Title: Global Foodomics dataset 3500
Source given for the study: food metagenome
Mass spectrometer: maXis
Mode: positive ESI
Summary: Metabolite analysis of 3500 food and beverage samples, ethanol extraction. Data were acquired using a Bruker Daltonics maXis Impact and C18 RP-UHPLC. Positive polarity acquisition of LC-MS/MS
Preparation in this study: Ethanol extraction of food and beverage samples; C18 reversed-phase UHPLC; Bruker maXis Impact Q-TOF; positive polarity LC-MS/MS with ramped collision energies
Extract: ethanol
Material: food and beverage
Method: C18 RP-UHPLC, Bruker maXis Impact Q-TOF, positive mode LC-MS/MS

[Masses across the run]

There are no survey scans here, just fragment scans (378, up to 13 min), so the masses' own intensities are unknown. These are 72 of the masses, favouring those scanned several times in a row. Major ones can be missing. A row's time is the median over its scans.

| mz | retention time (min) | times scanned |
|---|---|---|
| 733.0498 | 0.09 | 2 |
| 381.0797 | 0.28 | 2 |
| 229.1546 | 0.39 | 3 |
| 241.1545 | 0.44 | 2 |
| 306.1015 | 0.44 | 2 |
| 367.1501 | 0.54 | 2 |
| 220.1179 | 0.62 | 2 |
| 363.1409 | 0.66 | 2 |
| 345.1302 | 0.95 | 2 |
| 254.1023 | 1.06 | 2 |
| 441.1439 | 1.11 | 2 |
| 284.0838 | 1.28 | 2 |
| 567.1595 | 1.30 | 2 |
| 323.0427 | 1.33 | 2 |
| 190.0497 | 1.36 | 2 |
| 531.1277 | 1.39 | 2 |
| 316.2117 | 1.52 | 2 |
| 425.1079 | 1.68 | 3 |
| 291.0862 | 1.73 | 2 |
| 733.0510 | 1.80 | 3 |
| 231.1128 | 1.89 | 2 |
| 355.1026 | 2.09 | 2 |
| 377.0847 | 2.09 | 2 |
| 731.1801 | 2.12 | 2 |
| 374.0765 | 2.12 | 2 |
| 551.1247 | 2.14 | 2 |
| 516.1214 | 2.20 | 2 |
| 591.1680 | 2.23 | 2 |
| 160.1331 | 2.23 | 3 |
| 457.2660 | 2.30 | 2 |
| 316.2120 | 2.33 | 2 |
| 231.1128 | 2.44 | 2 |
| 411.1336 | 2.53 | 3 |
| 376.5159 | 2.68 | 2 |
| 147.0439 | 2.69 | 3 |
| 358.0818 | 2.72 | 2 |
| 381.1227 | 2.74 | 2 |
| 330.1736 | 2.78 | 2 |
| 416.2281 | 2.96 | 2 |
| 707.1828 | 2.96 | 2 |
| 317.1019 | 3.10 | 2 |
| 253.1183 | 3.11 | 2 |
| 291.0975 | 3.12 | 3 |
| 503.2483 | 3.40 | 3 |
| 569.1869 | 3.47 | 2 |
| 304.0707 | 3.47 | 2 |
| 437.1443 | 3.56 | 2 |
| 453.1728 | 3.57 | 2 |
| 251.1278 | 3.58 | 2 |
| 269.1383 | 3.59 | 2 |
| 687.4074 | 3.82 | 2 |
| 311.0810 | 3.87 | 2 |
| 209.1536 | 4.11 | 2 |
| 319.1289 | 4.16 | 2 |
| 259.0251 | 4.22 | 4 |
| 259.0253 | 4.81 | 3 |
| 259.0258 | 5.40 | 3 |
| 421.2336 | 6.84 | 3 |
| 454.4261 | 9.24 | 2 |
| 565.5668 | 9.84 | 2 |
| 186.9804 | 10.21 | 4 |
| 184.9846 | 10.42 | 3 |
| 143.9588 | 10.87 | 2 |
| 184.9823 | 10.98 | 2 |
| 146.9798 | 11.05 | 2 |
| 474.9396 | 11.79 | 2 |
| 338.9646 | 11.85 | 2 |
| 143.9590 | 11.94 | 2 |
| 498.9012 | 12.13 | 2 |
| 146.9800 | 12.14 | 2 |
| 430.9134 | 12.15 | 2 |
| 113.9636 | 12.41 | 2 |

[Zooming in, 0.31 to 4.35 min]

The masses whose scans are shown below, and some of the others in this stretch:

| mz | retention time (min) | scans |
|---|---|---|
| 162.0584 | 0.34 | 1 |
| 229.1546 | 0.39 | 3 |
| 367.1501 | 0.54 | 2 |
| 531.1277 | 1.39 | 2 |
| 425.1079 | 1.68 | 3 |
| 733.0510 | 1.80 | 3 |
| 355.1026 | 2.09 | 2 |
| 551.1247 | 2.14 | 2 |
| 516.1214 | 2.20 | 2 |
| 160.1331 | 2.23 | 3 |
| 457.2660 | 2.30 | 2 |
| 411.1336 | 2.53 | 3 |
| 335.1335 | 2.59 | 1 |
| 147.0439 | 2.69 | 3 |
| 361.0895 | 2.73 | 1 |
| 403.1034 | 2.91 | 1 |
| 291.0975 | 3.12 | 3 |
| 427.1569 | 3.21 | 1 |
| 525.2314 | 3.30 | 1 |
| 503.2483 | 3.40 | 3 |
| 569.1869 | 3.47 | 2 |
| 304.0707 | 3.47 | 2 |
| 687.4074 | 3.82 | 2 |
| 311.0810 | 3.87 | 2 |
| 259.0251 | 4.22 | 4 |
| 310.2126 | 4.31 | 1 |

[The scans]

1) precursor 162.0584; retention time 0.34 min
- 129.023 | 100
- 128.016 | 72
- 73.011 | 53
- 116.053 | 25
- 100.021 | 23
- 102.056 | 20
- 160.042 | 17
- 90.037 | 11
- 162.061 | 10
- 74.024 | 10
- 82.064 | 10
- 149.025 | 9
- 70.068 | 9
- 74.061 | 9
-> Ion C6H12NO2S+, likely [M+H]+ of C6H11NO2S; structure open. A better scan would help confirm this. Estimated probability 0.75.
Fragment ions: m/z 73.011 C3H5S+ (loss of C3H7NO2); m/z 74.024 C2H4NO2+ (loss of C4H8S); m/z 82.064 C5H8N+ (loss of CH4O2S); m/z 90.037 C3H8NS+ (loss of C3H4O2); m/z 100.021 C4H6NS+ (loss of C2H6O2); m/z 116.053 C5H10NS+ (loss of CH2O2); m/z 128.016 C5H6NOS+

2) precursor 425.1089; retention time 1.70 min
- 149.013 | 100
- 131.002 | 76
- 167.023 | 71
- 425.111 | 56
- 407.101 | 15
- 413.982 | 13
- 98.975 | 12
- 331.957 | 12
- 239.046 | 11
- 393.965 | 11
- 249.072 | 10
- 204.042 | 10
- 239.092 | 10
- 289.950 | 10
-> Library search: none. Formula candidates: C16H23N2NaO8P+ 0.84. Top candidate: [M+Na]+ of C16H23N2O8P.

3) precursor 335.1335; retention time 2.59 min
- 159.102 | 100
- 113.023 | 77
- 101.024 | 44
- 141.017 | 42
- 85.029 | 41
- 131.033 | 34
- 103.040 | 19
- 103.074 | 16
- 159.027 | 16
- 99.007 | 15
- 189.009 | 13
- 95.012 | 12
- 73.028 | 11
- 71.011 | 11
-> The ion is C14H23O9+. Estimated probability 1.00.
Fragment ions: m/z 73.028 C3H5O2+; m/z 85.029 C4H5O2+; m/z 99.007 C4H3O3+; m/z 101.024 C4H5O3+; m/z 103.074 C5H11O2+; m/z 113.023 C5H5O3+; m/z 131.033 C5H7O4+; m/z 141.017 C6H5O4+; m/z 159.102 C8H15O3+

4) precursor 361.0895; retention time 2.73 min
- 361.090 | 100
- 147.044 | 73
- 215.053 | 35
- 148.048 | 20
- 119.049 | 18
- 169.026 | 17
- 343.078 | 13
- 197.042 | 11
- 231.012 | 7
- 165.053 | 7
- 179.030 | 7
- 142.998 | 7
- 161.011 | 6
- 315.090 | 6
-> Tentative: 1,3,4-trihydroxy-5-[(E)-3-(4-hydroxyphenyl)prop-2-enoyl]oxycyclohexane-1-carboxylic acid (C16H18O8, [M+Na]+), C(=O)(C=Cc1ccc(O)cc1)OC1CC(O)(C(=O)O)CC(O)C1O, or a close isomer.
Fragment ions: m/z 119.049 C8H7O+; m/z 147.044 C9H7O2+; m/z 169.026 C9H6NaO2+; m/z 197.042 C7H10NaO5+; m/z 215.053 C7H12NaO6+; m/z 343.078 C16H16NaO7+ (loss of H2O); m/z 361.090 precursor

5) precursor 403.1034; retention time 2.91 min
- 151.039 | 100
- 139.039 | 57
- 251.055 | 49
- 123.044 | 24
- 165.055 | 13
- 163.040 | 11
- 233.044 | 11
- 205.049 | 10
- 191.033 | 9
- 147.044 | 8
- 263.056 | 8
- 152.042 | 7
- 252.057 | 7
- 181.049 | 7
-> Ion C20H19O9+, likely [M+H]+ of C20H18O9; structure open. Estimated probability 0.96.
Fragment ions: m/z 123.044 C7H7O2+; m/z 139.039 C7H7O3+; m/z 147.044 C9H7O2+; m/z 151.039 C8H7O3+; m/z 163.040 C9H7O3+; m/z 165.055 C9H9O3+; m/z 181.049 C9H9O4+; m/z 191.033 C10H7O4+; m/z 205.049 C11H9O4+; m/z 233.044 C12H9O5+; m/z 251.055 C12H11O6+; m/z 263.056 C13H11O6+
Chance of each structure for C20H18O9 [M+H]+: O=C1COC(Cc2c(O)cc(O)c3c2OC(c2ccc(O)c(O)c2)C(O)C3)=C1O: 15%; O=C1COC(Cc2c(O)cc3c(c2O)CC(O)C(c2ccc(O)c(O)c2)O3)=C1O: 10%; other: 75%

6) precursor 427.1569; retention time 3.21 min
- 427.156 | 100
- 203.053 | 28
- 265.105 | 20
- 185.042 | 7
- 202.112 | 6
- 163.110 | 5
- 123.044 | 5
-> Ion C18H28NaO10+, likely [M+Na]+ of C18H28O10; structure open. Estimated probability 0.97.
Fragment ions: m/z 123.044 C7H7O2+; m/z 163.110 C9H16NaO+; m/z 185.042 C6H10NaO5+; m/z 203.053 C6H12NaO6+; m/z 265.105 C12H18NaO5+; m/z 427.156 precursor
Chance of each structure for C18H28O10 [M+Na]+: CC(=CC=CCC(C)C(CC(=O)O)OC1OC(CO)C(O)C(O)C1O)C(=O)O: 9%; COc1cc(C(O)C(C)OC2OC(CO)C(O)C(O)C2O)cc(OC)c1OC: 4%; other: 87%

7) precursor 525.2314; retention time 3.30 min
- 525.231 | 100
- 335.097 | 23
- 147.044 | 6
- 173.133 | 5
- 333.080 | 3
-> Ion C24H38NaO11+, likely [M+Na]+ of C24H38O11; structure open. Estimated probability 0.91.
Fragment ions: m/z 147.044 C9H7O2+; m/z 173.133 C13H17+; m/z 335.097 C13H19O10+; m/z 525.231 precursor
Chance of each structure for C24H38O11 [M+Na]+: CC(=O)C=CC1=C(C)CC(OC2OC(COC3OCC(O)(CO)C3O)C(O)C(O)C2O)CC1(C)C: 11%; Eriojaposide A, CC1=CC(=O)CC(C)(C)C1C=CC(C)OC1OC(COC2OCC(O)C(O)C2O)C(O)C(O)C1O: 10%; CC(=O)C=CC1=C(C)C(OC2OC(COC3OC(CO)C(O)C3O)C(O)C(O)C2O)CCC1(C)C: 4%; other: 75%

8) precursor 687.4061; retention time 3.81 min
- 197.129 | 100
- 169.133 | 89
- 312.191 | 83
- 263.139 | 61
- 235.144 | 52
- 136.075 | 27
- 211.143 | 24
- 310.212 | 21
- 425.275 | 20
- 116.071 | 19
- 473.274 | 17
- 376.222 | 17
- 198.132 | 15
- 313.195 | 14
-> Ion C35H55N6O8+, likely [M+H]+ of C35H54N6O8; structure open. Estimated probability 0.87. Class: Polypeptides.
Fragment ions: m/z 116.071 C5H10NO2+; m/z 136.075 C8H10NO+; m/z 169.133 C9H17N2O+; m/z 197.129 C10H17N2O2+; m/z 211.143 C11H19N2O2+; m/z 235.144 C13H19N2O2+; m/z 263.139 C14H19N2O3+; m/z 310.212 C16H28N3O3+; m/z 312.191 C15H26N3O4+; m/z 425.275 C21H37N4O5+
Chance of each structure for C35H54N6O8 [M+H]+: CC(C)CC(NC(=O)C(NC(=O)C(N)Cc1ccc(O)cc1)C(C)C)C(=O)N1CCCC1C(=O)NC(C(=O)N1CCCC1C(=O)O)C(C)C (in silico): 8%; CCC(C)C(NC(=O)C(NC(=O)C(N)Cc1ccc(O)cc1)C(C)C)C(=O)N1CCCC1C(=O)NC(C(=O)N1CCCC1C(=O)O)C(C)C (in silico): 3%; other: 89%

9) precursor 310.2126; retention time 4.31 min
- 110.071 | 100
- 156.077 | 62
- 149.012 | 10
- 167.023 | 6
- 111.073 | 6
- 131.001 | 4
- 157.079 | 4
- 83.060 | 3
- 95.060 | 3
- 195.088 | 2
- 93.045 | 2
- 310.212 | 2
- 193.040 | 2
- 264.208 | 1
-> [M+H]+ of C16H27N3O3; best candidate, uncertain: C10:0 N-Acyl Histidine, CCCCCCCCCC(=O)NC(Cc1cnc[nH]1)C(=O)O. Estimated probability 0.60. Class: Carboxylic acids and derivatives.
Fragment ions: m/z 110.071 C5H8N3+; m/z 156.077 C6H10N3O2+; m/z 310.212 precursor
Chance of each structure for C16H27N3O3 [M+H]+: C10:0 N-Acyl Histidine, CCCCCCCCCC(=O)NC(Cc1cnc[nH]1)C(=O)O: 60%; other: 40%

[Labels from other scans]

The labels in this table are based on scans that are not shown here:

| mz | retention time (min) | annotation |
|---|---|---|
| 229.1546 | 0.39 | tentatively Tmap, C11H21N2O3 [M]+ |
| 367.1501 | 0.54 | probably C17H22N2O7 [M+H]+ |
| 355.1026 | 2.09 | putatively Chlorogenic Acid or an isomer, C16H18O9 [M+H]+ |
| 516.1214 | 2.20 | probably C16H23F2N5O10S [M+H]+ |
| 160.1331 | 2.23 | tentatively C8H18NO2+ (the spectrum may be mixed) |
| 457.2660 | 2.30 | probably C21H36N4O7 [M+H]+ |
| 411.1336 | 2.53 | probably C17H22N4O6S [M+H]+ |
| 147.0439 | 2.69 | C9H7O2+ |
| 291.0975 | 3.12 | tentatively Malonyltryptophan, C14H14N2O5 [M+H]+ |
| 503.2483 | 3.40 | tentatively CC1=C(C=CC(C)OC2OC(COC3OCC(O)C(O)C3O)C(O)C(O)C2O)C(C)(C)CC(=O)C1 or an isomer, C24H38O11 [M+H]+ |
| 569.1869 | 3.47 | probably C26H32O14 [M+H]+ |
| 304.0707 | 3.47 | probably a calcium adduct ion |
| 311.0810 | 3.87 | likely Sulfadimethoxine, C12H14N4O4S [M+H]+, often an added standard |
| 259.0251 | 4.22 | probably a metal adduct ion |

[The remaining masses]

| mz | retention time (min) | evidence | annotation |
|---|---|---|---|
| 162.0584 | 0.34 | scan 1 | probably C6H11NO2S [M+H]+ |
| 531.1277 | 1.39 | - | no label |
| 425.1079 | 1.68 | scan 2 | no label |
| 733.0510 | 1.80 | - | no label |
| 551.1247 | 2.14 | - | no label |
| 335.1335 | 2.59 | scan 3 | C14H23O9+ |
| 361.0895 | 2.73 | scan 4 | tentatively 1,3,4-trihydroxy-5-[(E)-3-(4-hydroxyphenyl)prop-2-enoyl]oxycyclohexane-1-carboxylic acid or an isomer, C16H18O8 [M+Na]+ |
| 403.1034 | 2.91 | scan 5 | probably C20H18O9 [M+H]+ |
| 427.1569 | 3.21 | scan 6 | probably C18H28O10 [M+Na]+ |
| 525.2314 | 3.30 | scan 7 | probably C24H38O11 [M+Na]+ |
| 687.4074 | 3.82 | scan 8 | probably C35H54N6O8 [M+H]+ |
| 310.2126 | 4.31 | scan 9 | tentatively C10:0 N-Acyl Histidine, C16H27N3O3 [M+H]+ |